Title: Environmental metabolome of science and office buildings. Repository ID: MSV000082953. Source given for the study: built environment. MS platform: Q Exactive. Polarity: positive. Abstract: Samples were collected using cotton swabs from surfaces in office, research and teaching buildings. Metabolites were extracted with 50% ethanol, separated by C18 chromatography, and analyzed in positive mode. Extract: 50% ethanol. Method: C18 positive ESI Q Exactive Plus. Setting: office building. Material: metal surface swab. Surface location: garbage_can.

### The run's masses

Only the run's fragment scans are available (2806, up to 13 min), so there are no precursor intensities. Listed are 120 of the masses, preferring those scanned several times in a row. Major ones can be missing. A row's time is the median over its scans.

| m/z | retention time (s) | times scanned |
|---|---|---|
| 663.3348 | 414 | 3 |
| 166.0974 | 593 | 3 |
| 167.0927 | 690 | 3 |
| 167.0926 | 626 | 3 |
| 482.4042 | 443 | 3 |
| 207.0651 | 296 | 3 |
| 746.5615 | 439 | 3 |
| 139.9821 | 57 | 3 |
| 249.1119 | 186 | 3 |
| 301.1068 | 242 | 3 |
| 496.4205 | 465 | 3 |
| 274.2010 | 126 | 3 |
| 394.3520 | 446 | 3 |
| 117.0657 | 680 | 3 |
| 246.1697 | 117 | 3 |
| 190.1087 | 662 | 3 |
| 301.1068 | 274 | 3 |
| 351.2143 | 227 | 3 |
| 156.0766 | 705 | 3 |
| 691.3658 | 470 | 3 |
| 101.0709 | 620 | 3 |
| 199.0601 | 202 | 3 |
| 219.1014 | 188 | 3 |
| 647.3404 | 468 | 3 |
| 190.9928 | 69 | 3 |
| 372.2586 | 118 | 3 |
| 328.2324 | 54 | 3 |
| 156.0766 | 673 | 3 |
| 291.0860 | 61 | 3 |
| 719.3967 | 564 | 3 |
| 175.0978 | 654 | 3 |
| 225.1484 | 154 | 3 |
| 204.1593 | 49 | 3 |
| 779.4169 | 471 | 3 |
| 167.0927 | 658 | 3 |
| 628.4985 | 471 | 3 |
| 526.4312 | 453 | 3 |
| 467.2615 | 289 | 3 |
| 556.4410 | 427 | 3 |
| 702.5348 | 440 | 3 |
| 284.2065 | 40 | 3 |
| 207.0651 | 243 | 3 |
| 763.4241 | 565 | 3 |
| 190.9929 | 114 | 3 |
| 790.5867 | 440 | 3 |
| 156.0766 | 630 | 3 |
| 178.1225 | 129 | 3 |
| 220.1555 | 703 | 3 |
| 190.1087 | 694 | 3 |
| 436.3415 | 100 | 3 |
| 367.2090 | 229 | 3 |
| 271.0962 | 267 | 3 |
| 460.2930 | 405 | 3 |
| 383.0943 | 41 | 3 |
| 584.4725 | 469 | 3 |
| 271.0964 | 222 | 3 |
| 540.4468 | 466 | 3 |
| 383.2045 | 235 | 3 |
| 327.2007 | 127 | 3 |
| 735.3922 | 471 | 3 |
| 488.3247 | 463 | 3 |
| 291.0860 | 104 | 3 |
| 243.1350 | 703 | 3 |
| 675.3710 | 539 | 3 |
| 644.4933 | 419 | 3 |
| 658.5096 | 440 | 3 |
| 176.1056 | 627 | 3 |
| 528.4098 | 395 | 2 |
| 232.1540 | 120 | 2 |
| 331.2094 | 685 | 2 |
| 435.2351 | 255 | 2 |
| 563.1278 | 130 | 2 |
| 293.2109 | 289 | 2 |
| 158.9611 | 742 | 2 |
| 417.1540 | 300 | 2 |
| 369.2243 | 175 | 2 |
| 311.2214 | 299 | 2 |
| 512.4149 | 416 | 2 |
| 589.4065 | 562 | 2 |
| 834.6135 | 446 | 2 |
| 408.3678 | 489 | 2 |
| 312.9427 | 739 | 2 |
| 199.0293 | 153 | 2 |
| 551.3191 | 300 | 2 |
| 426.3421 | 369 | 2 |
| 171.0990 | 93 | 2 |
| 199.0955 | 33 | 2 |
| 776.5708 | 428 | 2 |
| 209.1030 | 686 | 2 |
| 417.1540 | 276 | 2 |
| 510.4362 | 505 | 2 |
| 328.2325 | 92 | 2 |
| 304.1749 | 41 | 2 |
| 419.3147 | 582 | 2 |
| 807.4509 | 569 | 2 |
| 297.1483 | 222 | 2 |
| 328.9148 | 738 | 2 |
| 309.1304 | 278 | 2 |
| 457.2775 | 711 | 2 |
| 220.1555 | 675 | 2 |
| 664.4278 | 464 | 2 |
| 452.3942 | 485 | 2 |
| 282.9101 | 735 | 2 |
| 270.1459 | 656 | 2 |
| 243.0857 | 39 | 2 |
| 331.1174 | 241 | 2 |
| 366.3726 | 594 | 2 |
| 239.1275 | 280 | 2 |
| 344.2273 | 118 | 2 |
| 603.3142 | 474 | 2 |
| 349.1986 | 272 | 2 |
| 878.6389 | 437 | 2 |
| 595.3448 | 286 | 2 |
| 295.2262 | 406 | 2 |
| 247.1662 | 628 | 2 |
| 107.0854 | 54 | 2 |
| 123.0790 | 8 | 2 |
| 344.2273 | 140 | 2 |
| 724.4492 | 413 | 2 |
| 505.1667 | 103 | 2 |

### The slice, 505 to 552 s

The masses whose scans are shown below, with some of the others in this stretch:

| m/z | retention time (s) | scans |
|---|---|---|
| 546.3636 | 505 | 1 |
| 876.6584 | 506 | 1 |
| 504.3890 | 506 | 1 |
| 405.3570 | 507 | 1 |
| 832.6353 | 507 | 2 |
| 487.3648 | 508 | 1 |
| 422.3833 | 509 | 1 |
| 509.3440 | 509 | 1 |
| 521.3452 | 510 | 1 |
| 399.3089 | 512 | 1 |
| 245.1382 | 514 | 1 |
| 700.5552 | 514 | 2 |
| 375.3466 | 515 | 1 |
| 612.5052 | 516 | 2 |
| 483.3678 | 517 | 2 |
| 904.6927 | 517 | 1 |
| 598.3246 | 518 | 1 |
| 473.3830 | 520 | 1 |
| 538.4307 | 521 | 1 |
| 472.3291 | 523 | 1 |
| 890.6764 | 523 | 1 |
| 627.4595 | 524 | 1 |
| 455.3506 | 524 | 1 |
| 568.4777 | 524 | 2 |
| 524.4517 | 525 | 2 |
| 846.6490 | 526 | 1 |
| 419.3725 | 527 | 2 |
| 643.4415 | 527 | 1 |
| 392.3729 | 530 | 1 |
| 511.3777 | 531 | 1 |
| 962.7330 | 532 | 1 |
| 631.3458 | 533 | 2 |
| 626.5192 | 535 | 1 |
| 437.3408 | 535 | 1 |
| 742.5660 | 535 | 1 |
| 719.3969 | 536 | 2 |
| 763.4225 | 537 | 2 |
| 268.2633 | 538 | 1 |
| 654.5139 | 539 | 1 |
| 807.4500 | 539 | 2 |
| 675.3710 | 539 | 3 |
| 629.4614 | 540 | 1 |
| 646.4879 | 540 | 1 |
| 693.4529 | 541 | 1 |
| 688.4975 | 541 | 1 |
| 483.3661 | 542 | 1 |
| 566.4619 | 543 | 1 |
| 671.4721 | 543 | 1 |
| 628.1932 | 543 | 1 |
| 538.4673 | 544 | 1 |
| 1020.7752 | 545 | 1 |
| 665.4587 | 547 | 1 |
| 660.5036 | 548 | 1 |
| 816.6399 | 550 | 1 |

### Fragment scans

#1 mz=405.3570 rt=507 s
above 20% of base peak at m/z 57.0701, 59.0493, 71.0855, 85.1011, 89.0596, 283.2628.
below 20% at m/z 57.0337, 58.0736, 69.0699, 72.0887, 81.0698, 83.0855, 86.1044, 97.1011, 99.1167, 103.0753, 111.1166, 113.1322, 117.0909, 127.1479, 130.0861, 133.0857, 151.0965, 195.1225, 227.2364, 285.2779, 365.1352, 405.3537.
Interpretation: C23H49O5+; most likely C23H48O5 as [M+H]+. No structure assigned. Estimated probability 0.79.
Fragment ions:
- 405.3537 precursor
- 195.1225 C8H19O5+
- 151.0965 C6H15O4+
- 117.0909 C6H13O2+
- 113.1322 C8H17+
- 103.0753 C5H11O2+
- 99.1167 C7H15+
- 97.1011 C7H13+
- 85.1011 C6H13+
- 71.0855 C5H11+
- 59.0493 C3H7O+
- 57.0701 C4H9+

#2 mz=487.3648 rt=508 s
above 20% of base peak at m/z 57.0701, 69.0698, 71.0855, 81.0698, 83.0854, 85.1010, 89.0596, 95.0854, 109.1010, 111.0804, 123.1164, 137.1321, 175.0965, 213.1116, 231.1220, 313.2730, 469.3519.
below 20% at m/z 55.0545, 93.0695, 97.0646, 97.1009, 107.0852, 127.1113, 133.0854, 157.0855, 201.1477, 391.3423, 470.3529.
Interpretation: Best ion formula, uncertain: C27H51O7+.
Fragment ions:
- 469.3519 C27H49O6+ loss of H2O
- 391.3423 C22H47O5+ loss of C5H4O2
- 313.2730 C19H37O3+
- 231.1220 C11H19O5+
- 213.1116 C11H17O4+
- 201.1477 C11H21O3+
- 175.0965 C8H15O4+
- 157.0855 C8H13O3+
- 137.1321 C10H17+
- 127.1113 C8H15O+
- 123.1164 C9H15+
- 111.0804 C7H11O+
- 109.1010 C8H13+
- 107.0852 C8H11+
- 97.1009 C7H13+
- 97.0646 C6H9O+
- 95.0854 C7H11+
- 93.0695 C7H9+
- 85.1010 C6H13+
- 83.0854 C6H11+
- 81.0698 C6H9+
- 71.0855 C5H11+
- 69.0698 C5H9+
- 57.0701 C4H9+
- 55.0545 C4H7+

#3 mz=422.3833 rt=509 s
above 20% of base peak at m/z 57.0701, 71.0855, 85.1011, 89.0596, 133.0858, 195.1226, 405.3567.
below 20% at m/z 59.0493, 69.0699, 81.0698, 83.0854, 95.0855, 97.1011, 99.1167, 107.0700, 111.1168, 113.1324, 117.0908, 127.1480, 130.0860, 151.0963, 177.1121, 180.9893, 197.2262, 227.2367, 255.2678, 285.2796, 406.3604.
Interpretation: Comes out with scan 1, and the two masses fit one molecule, C23H48O5, as [M+H]+ there and [M+NH4]+ here. Tentatively 2-[2-[2-(2-pentadecoxyethoxy)ethoxy]ethoxy]ethanol, CCCCCCCCCCCCCCCOCCOCCOCCOCCO or a related isomer (C23H48O5, [M+NH4]+). Estimated probability 0.52. Class: Organooxygen compounds.
Structure candidates for C23H48O5 [M+NH4]+, most likely first:
- 2-[2-[2-(2-pentadecoxyethoxy)ethoxy]ethoxy]ethanol, CCCCCCCCCCCCCCCOCCOCCOCCOCCO: 38%
- other: 62%
Fragment ions:
- 405.3567 C23H49O5+ loss of NH3
- 197.2262 C14H29+
- 195.1226 C8H19O5+
- 151.0963 C6H15O4+
- 127.1480 C9H19+
- 117.0908 C6H13O2+
- 113.1324 C8H17+
- 107.0700 C4H11O3+
- 99.1167 C7H15+
- 97.1011 C7H13+
- 85.1011 C6H13+
- 83.0854 C6H11+
- 71.0855 C5H11+
- 69.0699 C5H9+
- 59.0493 C3H7O+
- 57.0701 C4H9+

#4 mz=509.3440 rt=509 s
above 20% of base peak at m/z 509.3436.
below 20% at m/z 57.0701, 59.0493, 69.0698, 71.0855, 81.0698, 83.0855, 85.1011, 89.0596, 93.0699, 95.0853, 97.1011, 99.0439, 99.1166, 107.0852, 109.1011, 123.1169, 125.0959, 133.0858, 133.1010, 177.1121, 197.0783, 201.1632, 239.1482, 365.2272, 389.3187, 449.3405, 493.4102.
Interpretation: C27H50NaO7+; most likely C27H50O7 as [M+Na]+. No structure assigned. Estimated probability 0.79.
Fragment ions:
- 509.3436 precursor
- 239.1482 C10H23O6+
- 201.1632 C15H21+
- 197.0783 C8H14NaO4+
- 133.1010 C10H13+
- 125.0959 C8H13O+
- 123.1169 C9H15+
- 109.1011 C8H13+
- 107.0852 C8H11+
- 99.1166 C7H15+
- 99.0439 C5H7O2+
- 97.1011 C7H13+
- 95.0853 C7H11+
- 93.0699 C7H9+
- 85.1011 C6H13+
- 83.0855 C6H11+
- 81.0698 C6H9+
- 71.0855 C5H11+
- 69.0698 C5H9+
- 59.0493 C3H7O+
- 57.0701 C4H9+

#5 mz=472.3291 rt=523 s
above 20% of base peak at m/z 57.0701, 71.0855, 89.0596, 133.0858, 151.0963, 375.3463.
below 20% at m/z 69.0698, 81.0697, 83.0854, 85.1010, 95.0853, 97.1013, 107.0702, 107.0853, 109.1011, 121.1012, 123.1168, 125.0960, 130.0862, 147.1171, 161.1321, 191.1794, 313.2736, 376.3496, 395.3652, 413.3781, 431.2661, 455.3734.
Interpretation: Tentatively 2-[2-(2-hexadecoxyethoxy)ethoxy]ethyl hydrogen sulfate, CCCCCCCCCCCCCCCCOCCOCCOCCOS(=O)(=O)O or a related isomer (C22H46O7S, [M+NH4]+). Estimated probability 0.59. Class: Organic sulfuric acids and derivatives.
Fragment ions:
- 375.3463 C22H47O4+ loss of H3NO3S
- 313.2736 C19H37O3+
- 191.1794 C14H23+
- 161.1321 C12H17+
- 151.0963 C6H15O4+
- 147.1171 C11H15+
- 133.0858 C6H13O3+
- 125.0960 C8H13O+
- 123.1168 C9H15+
- 121.1012 C9H13+
- 109.1011 C8H13+
- 107.0853 C8H11+
- 107.0702 C4H11O3+
- 97.1013 C7H13+
- 95.0853 C7H11+
- 89.0596 C4H9O2+
- 85.1010 C6H13+
- 83.0854 C6H11+
- 81.0697 C6H9+
- 71.0855 C5H11+
- 69.0698 C5H9+
- 57.0701 C4H9+

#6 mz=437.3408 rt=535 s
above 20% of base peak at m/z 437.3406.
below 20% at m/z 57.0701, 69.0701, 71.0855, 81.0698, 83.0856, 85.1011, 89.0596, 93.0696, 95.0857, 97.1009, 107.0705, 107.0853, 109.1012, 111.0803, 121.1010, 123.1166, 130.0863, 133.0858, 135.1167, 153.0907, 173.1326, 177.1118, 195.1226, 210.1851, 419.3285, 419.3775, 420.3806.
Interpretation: Best ion formula, uncertain: C30H45O2+. Another ion of the same compound would help confirm this. Estimated probability 0.52.
Fragment ions:
- 437.3406 precursor
- 173.1326 C13H17+
- 153.0907 C9H13O2+
- 135.1167 C10H15+
- 123.1166 C9H15+
- 121.1010 C9H13+
- 111.0803 C7H11O+
- 109.1012 C8H13+
- 107.0853 C8H11+
- 97.1009 C7H13+
- 95.0857 C7H11+
- 93.0696 C7H9+
- 85.1011 C6H13+
- 83.0856 C6H11+
- 81.0698 C6H9+
- 71.0855 C5H11+
- 69.0701 C5H9+
- 57.0701 C4H9+

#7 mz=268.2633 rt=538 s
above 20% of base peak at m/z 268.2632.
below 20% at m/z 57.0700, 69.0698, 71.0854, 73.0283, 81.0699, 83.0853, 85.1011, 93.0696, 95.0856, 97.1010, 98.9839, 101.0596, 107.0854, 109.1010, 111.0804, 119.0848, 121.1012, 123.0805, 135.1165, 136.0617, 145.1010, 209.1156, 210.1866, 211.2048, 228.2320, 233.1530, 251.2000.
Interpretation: Best ion formula, uncertain: C17H34NO+. Estimated probability 0.82.
Fragment ions:
- 268.2632 precursor
- 228.2320 C14H30NO+ loss of C3H4
- 211.2048 C14H27O+ loss of C3H7N
- 135.1165 C10H15+
- 123.0805 C8H11O+
- 121.1012 C9H13+
- 119.0848 C9H11+
- 111.0804 C7H11O+
- 109.1010 C8H13+
- 107.0854 C8H11+
- 97.1010 C7H13+
- 95.0856 C7H11+
- 93.0696 C7H9+
- 85.1011 C6H13+
- 83.0853 C6H11+
- 81.0699 C6H9+
- 71.0854 C5H11+
- 69.0698 C5H9+
- 57.0700 C4H9+

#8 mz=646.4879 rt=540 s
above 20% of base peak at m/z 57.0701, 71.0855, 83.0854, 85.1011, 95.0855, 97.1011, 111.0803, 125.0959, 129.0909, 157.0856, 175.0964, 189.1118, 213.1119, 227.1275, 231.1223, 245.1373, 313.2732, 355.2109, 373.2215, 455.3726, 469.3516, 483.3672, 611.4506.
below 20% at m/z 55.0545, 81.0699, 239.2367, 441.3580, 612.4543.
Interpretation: Best ion formula, uncertain: C35H68NO9+.
Fragment ions:
- 611.4506 C35H63O8+ loss of H2O + NH3
- 483.3672 C28H51O6+
- 469.3516 C27H49O6+
- 455.3726 C27H51O5+
- 441.3580 C26H49O5+
- 373.2215 C19H33O7+
- 355.2109 C19H31O6+
- 313.2732 C19H37O3+
- 245.1373 C12H21O5+
- 239.2367 C16H31O+
- 231.1223 C11H19O5+
- 227.1275 C12H19O4+
- 213.1119 C11H17O4+
- 189.1118 C9H17O4+
- 175.0964 C8H15O4+
- 157.0856 C8H13O3+
- 129.0909 C7H13O2+
- 125.0959 C8H13O+
- 111.0803 C7H11O+
- 97.1011 C7H13+
- 95.0855 C7H11+
- 85.1011 C6H13+
- 83.0854 C6H11+
- 81.0699 C6H9+
- 71.0855 C5H11+
- 57.0701 C4H9+
- 55.0545 C4H7+

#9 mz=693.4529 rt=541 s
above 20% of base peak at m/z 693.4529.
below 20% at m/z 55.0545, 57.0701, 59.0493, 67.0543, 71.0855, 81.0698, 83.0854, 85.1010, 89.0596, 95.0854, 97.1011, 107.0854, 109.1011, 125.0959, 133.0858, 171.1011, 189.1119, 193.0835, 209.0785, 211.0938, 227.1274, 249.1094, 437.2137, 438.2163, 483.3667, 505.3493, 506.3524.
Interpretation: Best ion formula, uncertain: C37H66NaO10+.
Fragment ions:
- 693.4529 precursor
- 505.3493 C28H50NaO6+
- 437.2137 C21H34NaO8+
- 249.1094 C12H18NaO4+
- 227.1274 C12H19O4+
- 211.0938 C9H16NaO4+
- 209.0785 C9H14NaO4+
- 193.0835 C9H14NaO3+
- 189.1119 C9H17O4+
- 171.1011 C9H15O3+
- 125.0959 C8H13O+
- 109.1011 C8H13+
- 107.0854 C8H11+
- 97.1011 C7H13+
- 95.0854 C7H11+
- 85.1010 C6H13+
- 83.0854 C6H11+
- 81.0698 C6H9+
- 71.0855 C5H11+
- 67.0543 C5H7+
- 59.0493 C3H7O+
- 57.0701 C4H9+
- 55.0545 C4H7+

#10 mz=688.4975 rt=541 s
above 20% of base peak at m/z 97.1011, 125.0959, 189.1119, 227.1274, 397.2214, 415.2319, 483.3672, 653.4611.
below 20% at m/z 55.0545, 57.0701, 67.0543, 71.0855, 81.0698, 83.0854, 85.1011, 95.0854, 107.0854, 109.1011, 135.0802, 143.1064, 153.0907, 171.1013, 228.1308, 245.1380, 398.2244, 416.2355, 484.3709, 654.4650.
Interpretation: Best ion formula, uncertain: C37H70NO10+.
Fragment ions:
- 653.4611 C37H65O9+ loss of H2O + NH3
- 483.3672 C28H51O6+
- 415.2319 C21H35O8+
- 245.1380 C12H21O5+
- 227.1274 C12H19O4+
- 189.1119 C9H17O4+
- 171.1013 C9H15O3+
- 153.0907 C9H13O2+
- 135.0802 C9H11O+
- 125.0959 C8H13O+
- 109.1011 C8H13+
- 107.0854 C8H11+
- 97.1011 C7H13+
- 95.0854 C7H11+
- 85.1011 C6H13+
- 83.0854 C6H11+
- 81.0698 C6H9+
- 71.0855 C5H11+
- 67.0543 C5H7+
- 57.0701 C4H9+
- 55.0545 C4H7+

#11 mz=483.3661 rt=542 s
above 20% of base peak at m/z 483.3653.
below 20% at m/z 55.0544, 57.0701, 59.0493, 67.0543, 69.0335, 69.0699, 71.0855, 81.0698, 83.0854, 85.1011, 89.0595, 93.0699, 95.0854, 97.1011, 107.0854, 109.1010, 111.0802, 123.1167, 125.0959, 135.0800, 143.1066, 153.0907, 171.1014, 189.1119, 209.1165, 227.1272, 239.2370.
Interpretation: Small ions: 171.1014 C9H15O3+, 143.1066 C8H15O2+, 135.0800 C9H11O+, 125.0959 C8H13O+, 123.1167 C9H15+, 111.0802 C7H11O+, 109.1010 C8H13+, 107.0854 C8H11+, 97.1011 C7H13+, 95.0854 C7H11+, 93.0699 C7H9+, 89.0595 C4H9O2+, 85.1011 C6H13+, 83.0854 C6H11+, 81.0698 C6H9+, 71.0855 C5H11+, 69.0699 C5H9+, 69.0335 C4H5O+, 67.0543 C5H7+, 59.0493 C3H7O+, 57.0701 C4H9+, 55.0544 C4H7+. Ranked ion formulas (unconfirmed): C28H51O6+ 0.47.

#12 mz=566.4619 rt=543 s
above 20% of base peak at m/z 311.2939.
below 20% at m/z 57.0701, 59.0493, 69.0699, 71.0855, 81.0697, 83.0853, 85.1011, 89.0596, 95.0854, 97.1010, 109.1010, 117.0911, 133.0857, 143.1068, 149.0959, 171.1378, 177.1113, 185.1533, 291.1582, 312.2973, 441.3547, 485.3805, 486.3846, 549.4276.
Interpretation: Tentatively CCCCCCCCCCCCCCCCCC(=O)OCCOCCOCCOCCOCCOCCO or a related isomer (C30H60O8, [M+NH4]+). Estimated probability 0.53. Class: Fatty Acyls.
Fragment ions:
- 311.2939 C20H39O2+
- 171.1378 C10H19O2+
- 85.1011 C6H13+
- 71.0855 C5H11+
- 59.0493 C3H7O+
- 57.0701 C4H9+

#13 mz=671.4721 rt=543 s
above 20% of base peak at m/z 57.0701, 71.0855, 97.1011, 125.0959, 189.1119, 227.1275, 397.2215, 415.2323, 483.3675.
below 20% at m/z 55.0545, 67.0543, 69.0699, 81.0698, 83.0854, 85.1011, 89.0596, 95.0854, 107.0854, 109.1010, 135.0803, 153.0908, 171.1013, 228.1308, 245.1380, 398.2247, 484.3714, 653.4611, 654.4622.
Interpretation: Best ion formula, uncertain: C37H67O10+.
Fragment ions:
- 653.4611 C37H65O9+ loss of H2O
- 483.3675 C28H51O6+
- 415.2323 C21H35O8+
- 397.2215 C21H33O7+
- 245.1380 C12H21O5+
- 227.1275 C12H19O4+
- 189.1119 C9H17O4+
- 171.1013 C9H15O3+
- 153.0908 C9H13O2+
- 135.0803 C9H11O+
- 125.0959 C8H13O+
- 109.1010 C8H13+
- 107.0854 C8H11+
- 97.1011 C7H13+
- 95.0854 C7H11+
- 85.1011 C6H13+
- 83.0854 C6H11+
- 81.0698 C6H9+
- 71.0855 C5H11+
- 69.0699 C5H9+
- 67.0543 C5H7+
- 57.0701 C4H9+
- 55.0545 C4H7+

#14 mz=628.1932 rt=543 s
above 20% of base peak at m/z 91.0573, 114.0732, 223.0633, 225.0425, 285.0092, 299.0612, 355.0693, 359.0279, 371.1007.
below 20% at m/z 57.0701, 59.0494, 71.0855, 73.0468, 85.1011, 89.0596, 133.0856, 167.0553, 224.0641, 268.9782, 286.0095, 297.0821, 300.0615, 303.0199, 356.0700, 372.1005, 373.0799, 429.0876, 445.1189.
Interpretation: Reads as siloxane background ion. Estimated probability 0.95.

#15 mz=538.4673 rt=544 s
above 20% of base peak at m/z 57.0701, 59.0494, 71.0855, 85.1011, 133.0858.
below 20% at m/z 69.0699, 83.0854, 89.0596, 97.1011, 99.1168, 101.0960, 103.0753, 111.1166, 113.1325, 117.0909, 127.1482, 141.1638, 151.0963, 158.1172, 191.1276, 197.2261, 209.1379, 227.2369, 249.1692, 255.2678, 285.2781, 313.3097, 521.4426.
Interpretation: C29H64NO7+; most likely C29H60O7 as [M+NH4]+. No structure assigned. Estimated probability 0.90. Class: Organooxygen compounds.
Structure candidates for C29H60O7 [M+NH4]+, most likely first:
- CCCCCCCCCCCCCOCC(C)OCC(C)OCC(C)OCC(C)OCCOCCO: 25%
- CCCCCCCCCCCCCCOCC(C)OCC(C)OCC(C)OCCOCCOCCO: 4%
- CCCCCCCCCCCCCCCOCC(C)OCC(C)OCCOCCOCCOCCO: 3%
- other: 68%
Fragment ions:
- 255.2678 C17H35O+
- 209.1379 C9H21O5+
- 197.2261 C14H29+
- 191.1276 C9H19O4+
- 151.0963 C6H15O4+
- 127.1482 C9H19+
- 117.0909 C6H13O2+
- 113.1325 C8H17+
- 111.1166 C8H15+
- 103.0753 C5H11O2+
- 99.1168 C7H15+
- 97.1011 C7H13+
- 85.1011 C6H13+
- 83.0854 C6H11+
- 71.0855 C5H11+
- 59.0494 C3H7O+
- 57.0701 C4H9+

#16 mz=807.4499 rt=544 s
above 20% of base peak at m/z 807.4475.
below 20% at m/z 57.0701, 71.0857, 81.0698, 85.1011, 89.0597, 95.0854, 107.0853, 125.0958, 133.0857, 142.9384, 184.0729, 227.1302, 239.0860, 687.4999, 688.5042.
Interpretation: Small ions: 133.0857 C6H13O3+, 89.0597 C4H9O2+, 71.0857 C5H11+.

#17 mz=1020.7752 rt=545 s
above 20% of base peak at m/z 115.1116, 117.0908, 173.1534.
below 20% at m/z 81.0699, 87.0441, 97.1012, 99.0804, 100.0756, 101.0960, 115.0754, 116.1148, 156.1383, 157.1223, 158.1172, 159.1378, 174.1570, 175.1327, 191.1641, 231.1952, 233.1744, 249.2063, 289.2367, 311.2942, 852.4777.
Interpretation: Best ion formula, uncertain: C52H110NO17+. Estimated probability 0.64.
Structure candidates for C52H106O17 [M+NH4]+, most likely first:
- CCCCOCC(C)OCC(C)OCC(C)OCC(C)OCC(C)OCC(C)OCC(C)OCC(C)OCC(C)OCC(C)OCC(C)OCC(C)OCC(C)OCC(C)OCC(C)OCC(C)O: 48%
- other: 52%
Fragment ions:
- 233.1744 C12H25O4+
- 231.1952 C13H27O3+
- 175.1327 C9H19O3+
- 173.1534 C10H21O2+
- 156.1383 C9H18NO+
- 117.0908 C6H13O2+
- 115.1116 C7H15O+
- 115.0754 C6H11O2+
- 101.0960 C6H13O+

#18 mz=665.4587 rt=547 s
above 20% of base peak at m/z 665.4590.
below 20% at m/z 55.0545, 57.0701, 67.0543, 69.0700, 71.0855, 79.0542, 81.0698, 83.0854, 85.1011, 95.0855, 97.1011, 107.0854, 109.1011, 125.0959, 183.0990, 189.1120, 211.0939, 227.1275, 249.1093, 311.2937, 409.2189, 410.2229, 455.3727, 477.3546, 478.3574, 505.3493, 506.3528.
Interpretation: Best ion formula, uncertain: C36H66NaO9+.
Fragment ions:
- 665.4590 precursor
- 505.3493 C28H50NaO6+
- 477.3546 C27H50NaO5+
- 455.3727 C27H51O5+
- 409.2189 C20H34NaO7+
- 311.2937 C20H39O2+
- 249.1093 C12H18NaO4+
- 227.1275 C12H19O4+
- 211.0939 C9H16NaO4+
- 189.1120 C9H17O4+
- 183.0990 C8H16NaO3+
- 125.0959 C8H13O+
- 109.1011 C8H13+
- 107.0854 C8H11+
- 97.1011 C7H13+
- 95.0855 C7H11+
- 85.1011 C6H13+
- 83.0854 C6H11+
- 81.0698 C6H9+
- 79.0542 C6H7+
- 71.0855 C5H11+
- 69.0700 C5H9+
- 67.0543 C5H7+
- 57.0701 C4H9+
- 55.0545 C4H7+

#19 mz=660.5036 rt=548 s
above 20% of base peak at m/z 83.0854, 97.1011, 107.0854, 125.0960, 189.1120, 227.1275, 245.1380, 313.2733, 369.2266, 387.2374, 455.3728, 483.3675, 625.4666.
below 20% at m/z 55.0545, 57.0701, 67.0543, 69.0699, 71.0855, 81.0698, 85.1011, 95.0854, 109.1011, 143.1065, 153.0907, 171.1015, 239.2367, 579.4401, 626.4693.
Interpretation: Best ion formula, uncertain: C36H70NO9+.
Fragment ions:
- 625.4666 C36H65O8+ loss of H2O + NH3
- 483.3675 C28H51O6+
- 455.3728 C27H51O5+
- 387.2374 C20H35O7+
- 313.2733 C19H37O3+
- 245.1380 C12H21O5+
- 239.2367 C16H31O+
- 227.1275 C12H19O4+
- 189.1120 C9H17O4+
- 171.1015 C9H15O3+
- 153.0907 C9H13O2+
- 143.1065 C8H15O2+
- 125.0960 C8H13O+
- 109.1011 C8H13+
- 107.0854 C8H11+
- 97.1011 C7H13+
- 95.0854 C7H11+
- 85.1011 C6H13+
- 83.0854 C6H11+
- 81.0698 C6H9+
- 71.0855 C5H11+
- 69.0699 C5H9+
- 67.0543 C5H7+
- 57.0701 C4H9+
- 55.0545 C4H7+

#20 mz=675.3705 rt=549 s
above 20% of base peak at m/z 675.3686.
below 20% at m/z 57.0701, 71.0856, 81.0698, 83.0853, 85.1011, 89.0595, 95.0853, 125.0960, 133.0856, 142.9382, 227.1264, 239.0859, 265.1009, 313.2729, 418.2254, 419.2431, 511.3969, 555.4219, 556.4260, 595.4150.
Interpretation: Small ions: 133.0856 C6H13O3+, 95.0853 C7H11+, 89.0595 C4H9O2+, 85.1011 C6H13+, 81.0698 C6H9+, 71.0856 C5H11+, 57.0701 C4H9+.

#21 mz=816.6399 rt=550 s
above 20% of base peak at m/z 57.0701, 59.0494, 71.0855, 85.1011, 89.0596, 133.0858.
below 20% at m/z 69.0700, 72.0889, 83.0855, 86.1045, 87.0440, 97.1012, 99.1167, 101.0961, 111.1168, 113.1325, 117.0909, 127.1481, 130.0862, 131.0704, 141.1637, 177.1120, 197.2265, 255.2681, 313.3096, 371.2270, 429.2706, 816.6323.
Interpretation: C42H90NO13+; most likely C42H86O13 as [M+NH4]+. No structure assigned. Estimated probability 0.94. Class: Organooxygen compounds.
Structure candidates for C42H86O13 [M+NH4]+, most likely first:
- CCCCCCCCCCCCOCC(C)OCC(C)OCC(C)OCC(C)OCC(C)OCC(C)OCCOCCOCCOCCOCCOCCO: 16%
- CCCCCCCCCCCCCOCC(C)OCC(C)OCC(C)OCC(C)OCC(C)OCCOCCOCCOCCOCCOCCOCCO (in silico): 6%
- other: 78%
Fragment ions:
- 816.6323 precursor
- 371.2270 C16H35O9+
- 313.3096 C20H41O2+
- 255.2681 C17H35O+
- 197.2265 C14H29+
- 177.1120 C8H17O4+
- 133.0858 C6H13O3+
- 127.1481 C9H19+
- 117.0909 C6H13O2+
- 113.1325 C8H17+
- 101.0961 C6H13O+
- 99.1167 C7H15+
- 97.1012 C7H13+
- 89.0596 C4H9O2+
- 87.0440 C4H7O2+
- 85.1011 C6H13+
- 83.0855 C6H11+
- 71.0855 C5H11+
- 59.0494 C3H7O+
- 57.0701 C4H9+

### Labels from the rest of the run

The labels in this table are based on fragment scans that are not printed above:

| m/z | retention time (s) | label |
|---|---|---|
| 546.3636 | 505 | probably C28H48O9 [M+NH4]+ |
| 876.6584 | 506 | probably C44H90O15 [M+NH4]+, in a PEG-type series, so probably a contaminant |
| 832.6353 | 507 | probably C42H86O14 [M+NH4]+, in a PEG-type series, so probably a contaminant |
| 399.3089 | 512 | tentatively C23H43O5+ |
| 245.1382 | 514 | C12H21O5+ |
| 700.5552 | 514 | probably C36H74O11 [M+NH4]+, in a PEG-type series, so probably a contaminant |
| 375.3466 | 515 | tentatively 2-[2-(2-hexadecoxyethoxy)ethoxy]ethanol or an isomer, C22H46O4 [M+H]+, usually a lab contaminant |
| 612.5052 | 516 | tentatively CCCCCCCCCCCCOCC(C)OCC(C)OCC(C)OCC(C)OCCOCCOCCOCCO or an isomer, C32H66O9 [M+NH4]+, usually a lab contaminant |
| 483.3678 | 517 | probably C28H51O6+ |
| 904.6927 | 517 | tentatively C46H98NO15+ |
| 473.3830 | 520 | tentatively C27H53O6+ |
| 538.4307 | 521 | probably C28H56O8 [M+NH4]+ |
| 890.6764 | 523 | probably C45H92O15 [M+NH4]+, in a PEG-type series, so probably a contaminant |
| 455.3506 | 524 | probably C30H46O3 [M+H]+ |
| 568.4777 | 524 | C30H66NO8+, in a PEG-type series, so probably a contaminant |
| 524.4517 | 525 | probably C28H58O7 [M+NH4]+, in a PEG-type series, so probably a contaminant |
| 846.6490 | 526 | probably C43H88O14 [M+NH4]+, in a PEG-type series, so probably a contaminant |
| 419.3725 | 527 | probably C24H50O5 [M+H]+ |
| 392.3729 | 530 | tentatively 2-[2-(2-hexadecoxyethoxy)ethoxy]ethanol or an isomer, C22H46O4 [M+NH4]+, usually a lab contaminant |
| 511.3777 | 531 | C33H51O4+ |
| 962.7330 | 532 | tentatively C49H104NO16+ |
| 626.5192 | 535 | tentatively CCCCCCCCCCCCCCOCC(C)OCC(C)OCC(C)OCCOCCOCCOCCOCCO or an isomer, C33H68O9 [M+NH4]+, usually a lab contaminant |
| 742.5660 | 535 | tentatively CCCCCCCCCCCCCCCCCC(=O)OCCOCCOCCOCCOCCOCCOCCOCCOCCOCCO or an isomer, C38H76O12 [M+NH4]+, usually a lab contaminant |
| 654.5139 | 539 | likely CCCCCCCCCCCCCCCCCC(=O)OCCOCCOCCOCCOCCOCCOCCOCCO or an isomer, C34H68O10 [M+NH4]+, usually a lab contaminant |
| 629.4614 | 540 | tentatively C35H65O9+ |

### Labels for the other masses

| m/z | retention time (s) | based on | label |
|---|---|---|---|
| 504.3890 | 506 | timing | probably [M+NH4]+ of the molecule that gives 509.3440 (C27H50O7) |
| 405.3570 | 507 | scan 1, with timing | probably [M+H]+ of the molecule that gives 422.3833 (C23H48O5), usually a lab contaminant |
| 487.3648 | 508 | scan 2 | tentatively C27H51O7+ |
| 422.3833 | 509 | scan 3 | tentatively 2-[2-[2-(2-pentadecoxyethoxy)ethoxy]ethoxy]ethanol or an isomer, C23H48O5 [M+NH4]+, usually a lab contaminant |
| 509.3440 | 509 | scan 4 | probably C27H50O7 [M+Na]+ |
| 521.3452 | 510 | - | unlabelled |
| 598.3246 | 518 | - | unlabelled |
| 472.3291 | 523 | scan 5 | tentatively 2-[2-(2-hexadecoxyethoxy)ethoxy]ethyl hydrogen sulfate or an isomer, C22H46O7S [M+NH4]+, usually a lab contaminant |
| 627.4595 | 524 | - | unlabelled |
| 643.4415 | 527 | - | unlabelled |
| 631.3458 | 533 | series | probably a PEG-type polymer or detergent, one of a series with steps of C2H4O |
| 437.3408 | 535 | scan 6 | tentatively C30H45O2+ |
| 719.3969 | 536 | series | probably a PEG-type polymer or detergent, one of a series with steps of C2H4O |
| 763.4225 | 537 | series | probably a PEG-type polymer or detergent, one of a series with steps of C2H4O |
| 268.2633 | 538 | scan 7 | tentatively C17H34NO+ |
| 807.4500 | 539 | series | probably a PEG-type polymer or detergent, one of a series with steps of C2H4O |
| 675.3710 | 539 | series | probably a PEG-type polymer or detergent, one of a series with steps of C2H4O |
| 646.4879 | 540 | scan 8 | tentatively C35H68NO9+ |
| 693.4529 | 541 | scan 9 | tentatively C37H66NaO10+ |
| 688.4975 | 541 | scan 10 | tentatively C37H70NO10+ |
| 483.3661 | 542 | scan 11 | unlabelled |
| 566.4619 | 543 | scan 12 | tentatively CCCCCCCCCCCCCCCCCC(=O)OCCOCCOCCOCCOCCOCCO or an isomer, C30H60O8 [M+NH4]+, usually a lab contaminant |
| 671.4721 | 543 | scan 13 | tentatively C37H67O10+ |
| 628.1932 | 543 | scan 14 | probably a siloxane background ion |
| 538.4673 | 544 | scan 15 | probably C29H60O7 [M+NH4]+, in a PEG-type series, so probably a contaminant |
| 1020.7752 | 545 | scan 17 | tentatively C52H110NO17+ |
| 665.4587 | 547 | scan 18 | tentatively C36H66NaO9+ |
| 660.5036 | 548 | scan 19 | tentatively C36H70NO9+ |
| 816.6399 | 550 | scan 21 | probably C42H86O13 [M+NH4]+, in a PEG-type series, so probably a contaminant |

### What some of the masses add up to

- At 509 s, 2 masses probably come from one molecule, tentatively 2-[2-[2-(2-pentadecoxyethoxy)ethoxy]ethoxy]ethanol or an isomer (C23H48O5), usually a lab contaminant: 422.3833 [M+NH4]+ and 405.3570 [M+H]+.
- At 509 s, 2 masses probably come from one molecule, C27H50O7: 509.3440 [M+Na]+ and 504.3890 [M+NH4]+.